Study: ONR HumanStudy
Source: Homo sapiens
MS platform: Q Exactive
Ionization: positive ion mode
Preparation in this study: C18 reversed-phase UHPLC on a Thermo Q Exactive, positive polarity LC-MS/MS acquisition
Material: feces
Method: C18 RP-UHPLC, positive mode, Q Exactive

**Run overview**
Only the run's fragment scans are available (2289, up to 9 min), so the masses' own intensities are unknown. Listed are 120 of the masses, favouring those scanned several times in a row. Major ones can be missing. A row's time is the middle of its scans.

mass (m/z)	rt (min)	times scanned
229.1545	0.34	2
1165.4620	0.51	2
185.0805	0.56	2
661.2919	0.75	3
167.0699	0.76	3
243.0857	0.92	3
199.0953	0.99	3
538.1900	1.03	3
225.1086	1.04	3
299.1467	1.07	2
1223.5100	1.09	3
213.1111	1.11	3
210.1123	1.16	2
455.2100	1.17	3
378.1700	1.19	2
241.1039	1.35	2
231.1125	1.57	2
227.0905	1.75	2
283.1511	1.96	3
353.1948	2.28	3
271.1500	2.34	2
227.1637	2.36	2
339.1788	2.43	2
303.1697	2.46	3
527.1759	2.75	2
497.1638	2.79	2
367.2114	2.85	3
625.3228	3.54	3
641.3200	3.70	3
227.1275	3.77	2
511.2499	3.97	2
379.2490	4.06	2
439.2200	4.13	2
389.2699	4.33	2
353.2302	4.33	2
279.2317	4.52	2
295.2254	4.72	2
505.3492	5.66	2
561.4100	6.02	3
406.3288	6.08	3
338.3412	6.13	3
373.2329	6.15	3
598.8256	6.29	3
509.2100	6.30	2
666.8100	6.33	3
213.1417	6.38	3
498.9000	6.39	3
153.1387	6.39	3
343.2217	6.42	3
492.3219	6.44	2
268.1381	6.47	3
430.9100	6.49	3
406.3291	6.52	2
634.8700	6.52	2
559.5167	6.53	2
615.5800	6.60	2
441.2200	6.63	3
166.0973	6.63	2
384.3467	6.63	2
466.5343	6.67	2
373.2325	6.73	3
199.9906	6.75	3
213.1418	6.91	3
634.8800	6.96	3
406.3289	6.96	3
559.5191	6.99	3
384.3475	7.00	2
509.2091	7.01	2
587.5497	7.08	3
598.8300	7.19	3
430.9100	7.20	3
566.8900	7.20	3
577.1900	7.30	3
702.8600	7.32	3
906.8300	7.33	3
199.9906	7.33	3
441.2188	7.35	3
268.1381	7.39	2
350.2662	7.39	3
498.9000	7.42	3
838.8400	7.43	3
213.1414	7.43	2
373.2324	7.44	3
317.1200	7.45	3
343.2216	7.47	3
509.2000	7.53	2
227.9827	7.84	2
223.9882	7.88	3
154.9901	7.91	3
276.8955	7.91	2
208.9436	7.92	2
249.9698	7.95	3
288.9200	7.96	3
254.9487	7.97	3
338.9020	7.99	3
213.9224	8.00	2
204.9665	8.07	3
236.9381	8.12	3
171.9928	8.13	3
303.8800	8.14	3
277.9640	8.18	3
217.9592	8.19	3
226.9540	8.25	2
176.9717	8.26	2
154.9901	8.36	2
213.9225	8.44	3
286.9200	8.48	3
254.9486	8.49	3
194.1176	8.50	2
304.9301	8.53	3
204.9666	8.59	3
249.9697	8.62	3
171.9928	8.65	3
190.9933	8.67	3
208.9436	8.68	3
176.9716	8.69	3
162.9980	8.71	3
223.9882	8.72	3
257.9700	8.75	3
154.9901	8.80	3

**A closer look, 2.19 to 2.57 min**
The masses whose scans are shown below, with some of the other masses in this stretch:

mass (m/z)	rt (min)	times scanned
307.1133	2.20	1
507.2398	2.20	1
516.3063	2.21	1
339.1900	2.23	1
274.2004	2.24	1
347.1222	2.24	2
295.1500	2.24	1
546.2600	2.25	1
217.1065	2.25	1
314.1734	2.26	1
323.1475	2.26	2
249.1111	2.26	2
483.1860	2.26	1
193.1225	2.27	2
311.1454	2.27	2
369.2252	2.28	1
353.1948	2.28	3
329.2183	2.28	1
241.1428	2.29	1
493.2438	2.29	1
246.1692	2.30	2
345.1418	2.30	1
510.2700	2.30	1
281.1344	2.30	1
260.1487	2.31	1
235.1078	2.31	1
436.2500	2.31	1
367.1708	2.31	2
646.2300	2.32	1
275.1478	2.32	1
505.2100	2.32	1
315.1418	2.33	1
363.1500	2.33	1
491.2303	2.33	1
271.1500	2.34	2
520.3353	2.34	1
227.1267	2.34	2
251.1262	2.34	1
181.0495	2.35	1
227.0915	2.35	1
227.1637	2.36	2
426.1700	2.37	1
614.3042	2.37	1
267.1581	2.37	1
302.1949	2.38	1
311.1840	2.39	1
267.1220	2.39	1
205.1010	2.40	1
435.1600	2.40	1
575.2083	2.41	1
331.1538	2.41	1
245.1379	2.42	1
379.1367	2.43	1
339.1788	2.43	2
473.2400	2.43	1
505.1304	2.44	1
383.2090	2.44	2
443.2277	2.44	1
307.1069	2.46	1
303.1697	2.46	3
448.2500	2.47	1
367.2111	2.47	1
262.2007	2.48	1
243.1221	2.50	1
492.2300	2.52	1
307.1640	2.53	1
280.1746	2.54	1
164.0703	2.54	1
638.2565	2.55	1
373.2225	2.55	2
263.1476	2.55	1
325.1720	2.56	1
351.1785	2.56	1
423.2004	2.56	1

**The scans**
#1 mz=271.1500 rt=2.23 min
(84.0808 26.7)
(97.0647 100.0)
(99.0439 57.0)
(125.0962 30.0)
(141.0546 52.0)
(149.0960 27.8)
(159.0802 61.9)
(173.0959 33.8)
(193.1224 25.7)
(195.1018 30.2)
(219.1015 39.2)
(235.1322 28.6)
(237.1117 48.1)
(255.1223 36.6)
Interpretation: Not annotated.

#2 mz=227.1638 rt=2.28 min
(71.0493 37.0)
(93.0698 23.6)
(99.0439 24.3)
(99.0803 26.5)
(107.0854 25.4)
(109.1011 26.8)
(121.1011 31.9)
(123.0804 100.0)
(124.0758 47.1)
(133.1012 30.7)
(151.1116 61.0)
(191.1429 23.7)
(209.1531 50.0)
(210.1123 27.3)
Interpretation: Ion formula C13H23O3+; adduct and structure open. Confidence 1.00.
Peak assignments: 71.0493: C4H7O+; 93.0698: C7H9+; 99.0439: C5H7O2+; 99.0803: C6H11O+; 107.0854: C8H11+; 109.1011: C8H13+; 121.1011: C9H13+; 133.1012: C10H13+; 151.1116: C10H15O+ (loss of C3H8O2); 191.1429: C13H19O+ (loss of 2 H2O); 209.1531: C13H21O2+ (loss of H2O)

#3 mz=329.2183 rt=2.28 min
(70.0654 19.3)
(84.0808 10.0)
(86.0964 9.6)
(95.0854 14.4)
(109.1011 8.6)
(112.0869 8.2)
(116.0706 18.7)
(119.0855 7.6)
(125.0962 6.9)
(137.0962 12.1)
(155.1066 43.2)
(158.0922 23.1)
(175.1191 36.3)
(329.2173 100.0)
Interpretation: Ion C15H29N4O4+, likely [M+H]+ of C15H28N4O4; structure open. Confidence 0.92. Class: Carboxylic acids and derivatives.
Peak assignments: 70.0654: C4H8N+; 84.0808: C5H10N+; 86.0964: C5H12N+; 95.0854: C7H11+; 109.1011: C8H13+; 112.0869: C5H10N3+; 116.0706: C5H10NO2+; 119.0855: C9H11+; 137.0962: C9H13O+; 155.1066: C9H15O2+; 158.0922: C6H12N3O2+; 175.1191: C6H15N4O2+; 329.2173: precursor

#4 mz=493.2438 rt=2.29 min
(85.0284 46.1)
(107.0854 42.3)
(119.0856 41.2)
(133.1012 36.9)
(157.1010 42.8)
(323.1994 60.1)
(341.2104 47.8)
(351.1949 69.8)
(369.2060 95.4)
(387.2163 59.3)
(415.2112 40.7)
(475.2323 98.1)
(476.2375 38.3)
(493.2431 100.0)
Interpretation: Neutral losses: H2O to 475.2323. Low-mass fragments fit 157.1010 C12H13+, 133.1012 C10H13+, 119.0856 C9H11+, 107.0854 C8H11+, 85.0284 C4H5O2+.

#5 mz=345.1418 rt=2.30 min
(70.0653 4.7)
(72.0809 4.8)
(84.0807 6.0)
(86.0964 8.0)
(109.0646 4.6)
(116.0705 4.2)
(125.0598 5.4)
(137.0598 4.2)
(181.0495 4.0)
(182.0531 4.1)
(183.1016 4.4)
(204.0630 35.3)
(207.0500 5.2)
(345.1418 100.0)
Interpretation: Low-mass fragments fit 116.0705 C5H10NO2+, 86.0964 C5H12N+, 84.0807 C5H10N+, 72.0809 C4H10N+, 70.0653 C4H8N+.

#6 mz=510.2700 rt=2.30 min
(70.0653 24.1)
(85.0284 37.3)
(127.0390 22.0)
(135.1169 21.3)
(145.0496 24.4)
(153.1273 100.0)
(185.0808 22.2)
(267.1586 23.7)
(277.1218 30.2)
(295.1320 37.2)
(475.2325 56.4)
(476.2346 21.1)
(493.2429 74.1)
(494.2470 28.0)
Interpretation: Best ion formula, uncertain: C26H40NO9+. Confidence 0.60.
Peak assignments: 70.0653: C4H8N+; 85.0284: C4H5O2+; 127.0390: C6H7O3+; 135.1169: C10H15+; 145.0496: C6H9O4+; 153.1273: C10H17O+; 185.0808: C9H13O4+; 267.1586: C15H23O4+; 277.1218: C19H17O2+; 475.2325: C26H35O8+ (loss of H2O + NH3); 493.2429: C26H37O9+ (loss of NH3)

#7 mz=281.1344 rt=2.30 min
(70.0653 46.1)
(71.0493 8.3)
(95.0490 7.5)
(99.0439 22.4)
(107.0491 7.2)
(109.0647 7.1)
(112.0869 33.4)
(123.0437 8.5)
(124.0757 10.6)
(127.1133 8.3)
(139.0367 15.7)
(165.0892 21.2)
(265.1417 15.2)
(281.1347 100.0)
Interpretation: Low-mass fragments fit 70.0653 C4H8N+.

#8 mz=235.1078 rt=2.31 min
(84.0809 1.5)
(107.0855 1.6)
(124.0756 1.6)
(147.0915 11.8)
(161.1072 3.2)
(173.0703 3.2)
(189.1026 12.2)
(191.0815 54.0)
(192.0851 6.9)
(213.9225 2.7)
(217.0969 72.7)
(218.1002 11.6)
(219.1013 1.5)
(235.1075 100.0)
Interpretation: Ion formula C12H15N2O3+; adduct and structure open. Confidence 1.00.
Peak assignments: 147.0915: C9H11N2+ (loss of C3H4O3); 161.1072: C10H13N2+ (loss of C2H2O3); 173.0703: C10H9N2O+ (loss of C2H6O2); 189.1026: C11H13N2O+ (loss of CH2O2); 191.0815: C10H11N2O2+ (loss of C2H4O); 217.0969: C12H13N2O2+ (loss of H2O); 235.1075: precursor

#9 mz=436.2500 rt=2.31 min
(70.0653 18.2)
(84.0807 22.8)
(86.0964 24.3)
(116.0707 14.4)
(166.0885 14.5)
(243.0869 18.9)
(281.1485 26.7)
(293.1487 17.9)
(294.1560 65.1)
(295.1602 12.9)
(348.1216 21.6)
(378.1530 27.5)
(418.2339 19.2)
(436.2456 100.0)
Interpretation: Low-mass fragments fit 116.0707 C5H10NO2+, 86.0964 C5H12N+, 84.0807 C5H10N+, 70.0653 C4H8N+.

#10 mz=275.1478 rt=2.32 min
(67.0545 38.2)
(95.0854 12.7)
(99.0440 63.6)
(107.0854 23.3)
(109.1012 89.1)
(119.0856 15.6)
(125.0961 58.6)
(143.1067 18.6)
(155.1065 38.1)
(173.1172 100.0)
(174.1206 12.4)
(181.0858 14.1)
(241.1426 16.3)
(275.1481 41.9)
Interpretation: Ion C13H23O6+, likely [M+H]+ of C13H22O6; structure open. Confidence 0.74.
Peak assignments: 67.0545: C5H7+; 95.0854: C7H11+; 99.0440: C5H7O2+; 107.0854: C8H11+; 109.1012: C8H13+; 119.0856: C9H11+; 143.1067: C8H15O2+; 155.1065: C9H15O2+; 173.1172: C9H17O3+; 181.0858: C10H13O3+; 275.1481: precursor

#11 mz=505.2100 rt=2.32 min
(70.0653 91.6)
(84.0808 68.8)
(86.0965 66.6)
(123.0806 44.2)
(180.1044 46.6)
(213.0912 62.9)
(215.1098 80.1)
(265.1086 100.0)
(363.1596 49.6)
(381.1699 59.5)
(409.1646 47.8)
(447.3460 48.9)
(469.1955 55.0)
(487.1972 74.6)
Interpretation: Low-mass fragments fit 86.0965 C5H12N+, 84.0808 C5H10N+, 70.0653 C4H8N+.

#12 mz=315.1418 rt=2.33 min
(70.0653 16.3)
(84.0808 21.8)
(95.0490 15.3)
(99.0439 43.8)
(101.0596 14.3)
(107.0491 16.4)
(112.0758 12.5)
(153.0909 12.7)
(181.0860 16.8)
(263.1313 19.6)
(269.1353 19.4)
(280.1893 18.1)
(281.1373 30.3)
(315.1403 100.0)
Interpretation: Neutral losses: CH2O2 to 269.1353. Low-mass fragments fit 84.0808 C5H10N+, 70.0653 C4H8N+.

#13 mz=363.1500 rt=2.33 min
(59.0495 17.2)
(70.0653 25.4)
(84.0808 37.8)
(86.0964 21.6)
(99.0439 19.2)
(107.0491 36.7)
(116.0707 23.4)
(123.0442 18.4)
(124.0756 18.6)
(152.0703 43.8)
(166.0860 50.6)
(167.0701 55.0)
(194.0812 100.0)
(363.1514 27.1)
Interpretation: Candidate ion formulas, none certain: C13H23N4O8+, score 0.11. Low-mass fragments fit 116.0707 C5H10NO2+, 86.0964 C5H12N+, 84.0808 C5H10N+, 70.0653 C4H8N+, 59.0495 C3H7O+.

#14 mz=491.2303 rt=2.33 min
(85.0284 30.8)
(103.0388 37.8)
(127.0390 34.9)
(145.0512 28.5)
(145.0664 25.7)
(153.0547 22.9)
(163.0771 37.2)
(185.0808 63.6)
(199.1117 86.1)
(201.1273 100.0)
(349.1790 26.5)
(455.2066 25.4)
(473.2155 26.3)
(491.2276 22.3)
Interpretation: Low-mass fragments fit 103.0388 C4H7O3+, 85.0284 C4H5O2+.

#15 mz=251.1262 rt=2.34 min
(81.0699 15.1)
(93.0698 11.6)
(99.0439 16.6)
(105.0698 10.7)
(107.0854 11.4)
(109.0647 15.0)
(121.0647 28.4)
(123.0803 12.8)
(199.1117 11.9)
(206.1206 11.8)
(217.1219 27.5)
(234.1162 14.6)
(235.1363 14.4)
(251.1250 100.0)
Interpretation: Low-mass fragments fit 107.0854 C8H11+, 105.0698 C8H9+, 93.0698 C7H9+, 81.0699 C6H9+.

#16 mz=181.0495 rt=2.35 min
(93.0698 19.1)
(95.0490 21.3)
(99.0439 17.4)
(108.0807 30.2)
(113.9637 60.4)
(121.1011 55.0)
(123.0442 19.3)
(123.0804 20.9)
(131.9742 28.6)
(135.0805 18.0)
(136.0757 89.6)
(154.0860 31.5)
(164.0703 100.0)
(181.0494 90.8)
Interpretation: Ion formula C9H9O4+; adduct and structure open. Possibly formed in the source. Some main peaks are unassigned, so the spectrum may be mixed.

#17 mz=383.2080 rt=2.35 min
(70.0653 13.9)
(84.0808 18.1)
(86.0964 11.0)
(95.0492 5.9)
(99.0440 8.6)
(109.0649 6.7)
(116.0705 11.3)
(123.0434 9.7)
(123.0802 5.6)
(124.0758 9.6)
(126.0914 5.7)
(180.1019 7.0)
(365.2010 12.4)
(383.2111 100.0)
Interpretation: Low-mass fragments fit 116.0705 C5H10NO2+, 86.0964 C5H12N+, 84.0808 C5H10N+, 70.0653 C4H8N+.

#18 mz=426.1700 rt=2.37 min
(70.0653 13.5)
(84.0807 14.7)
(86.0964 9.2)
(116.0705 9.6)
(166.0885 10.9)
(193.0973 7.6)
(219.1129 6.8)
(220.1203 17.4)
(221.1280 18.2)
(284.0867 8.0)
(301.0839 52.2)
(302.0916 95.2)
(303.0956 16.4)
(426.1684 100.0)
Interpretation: Low-mass fragments fit 116.0705 C5H10NO2+, 86.0964 C5H12N+, 84.0807 C5H10N+, 70.0653 C4H8N+.

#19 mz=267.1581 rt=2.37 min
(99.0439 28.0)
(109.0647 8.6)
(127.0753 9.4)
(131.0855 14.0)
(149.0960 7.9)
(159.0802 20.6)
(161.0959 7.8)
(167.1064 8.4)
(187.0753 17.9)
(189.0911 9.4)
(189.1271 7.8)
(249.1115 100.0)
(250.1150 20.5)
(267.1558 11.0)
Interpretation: Best ion formula, uncertain: C15H23O4+. This scan alone may not settle the call. Some main peaks are unassigned, so the spectrum may be mixed.

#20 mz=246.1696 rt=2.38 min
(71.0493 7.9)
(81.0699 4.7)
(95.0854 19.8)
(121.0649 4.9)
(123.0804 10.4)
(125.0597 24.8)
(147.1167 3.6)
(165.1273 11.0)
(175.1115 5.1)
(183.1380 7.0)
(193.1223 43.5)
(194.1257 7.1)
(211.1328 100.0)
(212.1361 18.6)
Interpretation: Ion C12H24NO4+, likely [M+NH4]+ of C12H20O4; structure open. Confidence 0.94.
Peak assignments: 71.0493: C4H7O+; 81.0699: C6H9+; 95.0854: C7H11+; 121.0649: C8H9O+; 125.0597: C7H9O2+; 165.1273: C11H17O+; 175.1115: C12H15O+; 183.1380: C11H19O2+ (loss of CH5NO2); 193.1223: C12H17O2+ (loss of 2 H2O + NH3); 211.1328: C12H19O3+ (loss of H2O + NH3)

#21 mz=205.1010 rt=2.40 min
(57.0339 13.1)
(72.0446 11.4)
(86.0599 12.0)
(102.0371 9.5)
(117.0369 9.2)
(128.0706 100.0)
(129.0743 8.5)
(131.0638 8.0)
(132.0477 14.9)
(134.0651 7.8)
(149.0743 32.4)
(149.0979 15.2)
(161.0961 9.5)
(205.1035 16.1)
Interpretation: Ion C8H17N2O2S+, likely [M+H]+ of C8H16N2O2S; structure open. Confidence 0.90. Class: Carboxylic acids and derivatives.
Peak assignments: 57.0339: C3H5O+; 72.0446: C3H6NO+; 86.0599: C4H8NO+; 102.0371: C4H8NS+; 117.0369: C5H9OS+ (loss of C3H8N2O); 128.0706: C6H10NO2+ (loss of C2H7NS); 131.0638: C5H11N2S+ (loss of C3H6O2); 132.0477: C5H10NOS+ (loss of C3H7NO); 149.0743: C5H13N2OS+ (loss of C3H4O)
Possible structures for C8H16N2O2S [M+H]+ (probability): CCC(=O)NCCC(=O)NCCS (in silico): 0.10; none of these: 0.90

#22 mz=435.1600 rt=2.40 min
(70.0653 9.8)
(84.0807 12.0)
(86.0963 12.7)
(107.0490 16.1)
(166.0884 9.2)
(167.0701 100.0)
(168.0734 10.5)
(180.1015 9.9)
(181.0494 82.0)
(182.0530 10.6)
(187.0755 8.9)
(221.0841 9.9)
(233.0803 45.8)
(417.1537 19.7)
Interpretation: Candidate ion formulas, none certain: C17H27N2O11+, score 0.27. Low-mass fragments fit 86.0963 C5H12N+, 84.0807 C5H10N+, 70.0653 C4H8N+.

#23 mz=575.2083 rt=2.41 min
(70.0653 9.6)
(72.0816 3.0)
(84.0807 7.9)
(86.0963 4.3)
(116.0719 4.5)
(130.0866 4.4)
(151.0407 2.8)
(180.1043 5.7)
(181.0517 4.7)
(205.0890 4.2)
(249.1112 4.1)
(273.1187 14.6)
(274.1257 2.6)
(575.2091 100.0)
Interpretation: Ion C28H36ClN4O5S+, likely [M+H]+ of C28H35ClN4O5S; structure open. Confidence 0.75.
Peak assignments: 70.0653: C4H8N+; 72.0816: C4H10N+; 84.0807: C5H10N+; 86.0963: C5H12N+; 130.0866: C6H12NO2+; 180.1043: C7H18NO2S+; 205.0890: C9H17O3S+; 274.1257: C16H20NOS+; 575.2091: precursor
Possible structures for C28H35ClN4O5S [M+H]+ (probability): CCOC(=O)C1=C(CN2CCN(S(=O)(=O)c3ccc(Cl)cc3)C(C)C2)N(C)C(=O)NC1c1cc(C)ccc1C: 0.38; CCOC(=O)C1=C(CN2CCN(S(=O)(=O)c3ccc(Cl)cc3)C(C)C2)N(CC)C(=O)NC1c1cccc(C)c1: 0.10; none of these: 0.52

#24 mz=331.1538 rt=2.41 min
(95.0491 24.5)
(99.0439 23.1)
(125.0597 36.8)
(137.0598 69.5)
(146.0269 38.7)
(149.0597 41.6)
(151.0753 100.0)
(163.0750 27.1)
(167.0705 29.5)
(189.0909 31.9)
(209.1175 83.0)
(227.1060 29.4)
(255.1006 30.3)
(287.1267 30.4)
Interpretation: No annotation.

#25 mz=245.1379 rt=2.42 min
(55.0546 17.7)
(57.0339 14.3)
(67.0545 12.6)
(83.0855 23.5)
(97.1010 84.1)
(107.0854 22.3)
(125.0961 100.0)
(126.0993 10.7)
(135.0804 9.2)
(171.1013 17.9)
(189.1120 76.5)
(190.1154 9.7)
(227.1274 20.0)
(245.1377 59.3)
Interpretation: Ion formula C12H21O5+; adduct and structure open. Confidence 1.00.
Peak assignments: 55.0546: C4H7+; 57.0339: C3H5O+; 67.0545: C5H7+; 83.0855: C6H11+; 97.1010: C7H13+; 107.0854: C8H11+; 135.0804: C9H11O+; 171.1013: C9H15O3+ (loss of C3H6O2); 189.1120: C9H17O4+ (loss of C3H4O); 227.1274: C12H19O4+ (loss of H2O); 245.1377: precursor

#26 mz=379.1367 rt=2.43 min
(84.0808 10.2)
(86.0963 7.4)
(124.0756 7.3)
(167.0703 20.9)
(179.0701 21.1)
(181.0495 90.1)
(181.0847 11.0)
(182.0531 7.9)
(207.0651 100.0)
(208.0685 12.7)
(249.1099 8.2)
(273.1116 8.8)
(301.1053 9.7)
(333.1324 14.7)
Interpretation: Neutral losses: CH2O2 to 333.1324. Low-mass fragments fit 86.0963 C5H12N+, 84.0808 C5H10N+.

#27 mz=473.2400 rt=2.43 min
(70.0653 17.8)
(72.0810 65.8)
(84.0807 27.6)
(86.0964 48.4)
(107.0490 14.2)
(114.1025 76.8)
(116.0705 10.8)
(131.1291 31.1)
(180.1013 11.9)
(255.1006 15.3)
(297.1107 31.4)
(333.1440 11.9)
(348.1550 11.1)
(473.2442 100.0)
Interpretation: Low-mass fragments fit 131.1291 C5H15N4+, 116.0705 C5H10NO2+, 86.0964 C5H12N+, 84.0807 C5H10N+, 72.0810 C4H10N+, 70.0653 C4H8N+.

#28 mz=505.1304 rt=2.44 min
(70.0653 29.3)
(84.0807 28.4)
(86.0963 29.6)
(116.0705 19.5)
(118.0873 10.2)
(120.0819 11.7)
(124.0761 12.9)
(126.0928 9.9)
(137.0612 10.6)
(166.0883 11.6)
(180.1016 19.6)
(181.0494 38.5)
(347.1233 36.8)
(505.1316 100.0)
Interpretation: Low-mass fragments fit 124.0761 C7H10NO+, 116.0705 C5H10NO2+, 86.0963 C5H12N+, 84.0807 C5H10N+, 70.0653 C4H8N+.

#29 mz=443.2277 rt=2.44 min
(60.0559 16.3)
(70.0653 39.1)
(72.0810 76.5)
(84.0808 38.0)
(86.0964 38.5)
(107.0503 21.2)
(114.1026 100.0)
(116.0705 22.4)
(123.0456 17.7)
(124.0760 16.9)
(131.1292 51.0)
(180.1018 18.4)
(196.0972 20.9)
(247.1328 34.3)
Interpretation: Candidate ion formulas, none certain: C23H31N4O5+, score 0.12. Low-mass fragments fit 131.1292 C5H15N4+, 124.0760 C7H10NO+, 116.0705 C5H10NO2+, 86.0964 C5H12N+, 84.0808 C5H10N+, 72.0810 C4H10N+, 70.0653 C4H8N+.

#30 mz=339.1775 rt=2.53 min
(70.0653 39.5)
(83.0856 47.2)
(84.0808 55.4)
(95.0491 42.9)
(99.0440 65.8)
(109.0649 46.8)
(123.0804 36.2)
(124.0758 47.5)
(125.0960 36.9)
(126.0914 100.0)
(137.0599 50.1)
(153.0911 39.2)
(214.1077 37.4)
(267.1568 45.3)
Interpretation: Low-mass fragments fit 84.0808 C5H10N+, 83.0856 C6H11+, 70.0653 C4H8N+.

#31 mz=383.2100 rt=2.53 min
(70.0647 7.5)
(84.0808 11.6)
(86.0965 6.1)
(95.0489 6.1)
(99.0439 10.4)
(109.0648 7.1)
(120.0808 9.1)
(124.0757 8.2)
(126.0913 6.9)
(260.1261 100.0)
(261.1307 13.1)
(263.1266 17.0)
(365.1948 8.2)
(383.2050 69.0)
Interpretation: Low-mass fragments fit 120.0808 C8H10N+, 86.0965 C5H12N+, 84.0808 C5H10N+, 70.0647 C4H8N+.

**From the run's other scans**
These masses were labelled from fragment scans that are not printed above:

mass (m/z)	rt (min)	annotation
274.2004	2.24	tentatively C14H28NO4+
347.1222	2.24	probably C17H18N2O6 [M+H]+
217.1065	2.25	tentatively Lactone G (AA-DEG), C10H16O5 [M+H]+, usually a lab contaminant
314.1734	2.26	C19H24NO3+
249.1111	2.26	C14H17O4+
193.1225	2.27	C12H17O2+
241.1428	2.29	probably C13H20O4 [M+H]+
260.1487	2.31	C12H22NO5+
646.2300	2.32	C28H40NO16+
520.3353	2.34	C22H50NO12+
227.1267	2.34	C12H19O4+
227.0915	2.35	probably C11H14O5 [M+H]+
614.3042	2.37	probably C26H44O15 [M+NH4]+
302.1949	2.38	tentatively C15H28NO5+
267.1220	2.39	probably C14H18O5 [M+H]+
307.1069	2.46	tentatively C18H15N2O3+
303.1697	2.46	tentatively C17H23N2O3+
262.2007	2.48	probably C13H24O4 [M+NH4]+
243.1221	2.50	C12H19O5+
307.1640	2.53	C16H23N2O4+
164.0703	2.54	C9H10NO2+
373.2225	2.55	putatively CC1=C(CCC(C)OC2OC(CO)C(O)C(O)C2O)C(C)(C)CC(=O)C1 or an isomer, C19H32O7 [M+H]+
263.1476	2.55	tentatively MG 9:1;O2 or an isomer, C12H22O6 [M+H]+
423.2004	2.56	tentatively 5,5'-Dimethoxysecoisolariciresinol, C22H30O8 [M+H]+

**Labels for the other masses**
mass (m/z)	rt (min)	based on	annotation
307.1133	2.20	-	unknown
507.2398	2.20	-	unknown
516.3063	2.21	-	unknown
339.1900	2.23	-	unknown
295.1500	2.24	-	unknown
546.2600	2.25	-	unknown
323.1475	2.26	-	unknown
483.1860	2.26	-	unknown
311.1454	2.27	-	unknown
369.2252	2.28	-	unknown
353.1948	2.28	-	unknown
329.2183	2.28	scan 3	probably C15H28N4O4 [M+H]+
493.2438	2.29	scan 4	unknown
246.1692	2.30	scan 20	probably C12H20O4 [M+NH4]+
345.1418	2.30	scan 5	unknown
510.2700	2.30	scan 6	tentatively C26H40NO9+
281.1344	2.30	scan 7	unknown
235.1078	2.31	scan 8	C12H15N2O3+
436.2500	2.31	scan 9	unknown
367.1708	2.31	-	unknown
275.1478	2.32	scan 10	probably C13H22O6 [M+H]+
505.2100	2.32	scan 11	unknown
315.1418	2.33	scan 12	unknown
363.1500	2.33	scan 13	unknown
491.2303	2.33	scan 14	unknown
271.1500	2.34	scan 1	unknown
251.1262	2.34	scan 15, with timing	probably [M+Na]+ of the molecule that gives 246.1692 (C12H20O4)
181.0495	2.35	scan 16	probably C9H9O4+ (the spectrum may be mixed)
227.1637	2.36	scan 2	C13H23O3+
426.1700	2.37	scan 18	unknown
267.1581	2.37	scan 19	tentatively C15H23O4+ (the spectrum may be mixed)
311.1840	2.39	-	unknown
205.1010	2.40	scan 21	probably C8H16N2O2S [M+H]+
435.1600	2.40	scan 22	unknown
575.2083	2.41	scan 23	probably C28H35ClN4O5S [M+H]+
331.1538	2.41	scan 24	unknown
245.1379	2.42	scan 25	C12H21O5+
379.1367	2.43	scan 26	unknown
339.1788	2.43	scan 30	unknown
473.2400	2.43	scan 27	unknown
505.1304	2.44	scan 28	unknown
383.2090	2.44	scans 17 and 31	unknown
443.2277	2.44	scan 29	unknown
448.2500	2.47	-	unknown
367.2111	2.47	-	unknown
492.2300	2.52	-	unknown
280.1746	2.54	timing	probably [M+NH4]+ of the molecule that gives 263.1476 (tentatively MG 9:1;O2 or an isomer)
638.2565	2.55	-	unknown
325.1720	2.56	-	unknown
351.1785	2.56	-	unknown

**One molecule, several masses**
- At 2.30 min, 2 masses probably come from one molecule, C12H20O4: 246.1692 [M+NH4]+ and 251.1262 [M+Na]+.
- At 2.55 min, 2 masses probably come from one molecule, tentatively MG 9:1;O2 or an isomer (C12H22O6): 263.1476 [M+H]+ and 280.1746 [M+NH4]+.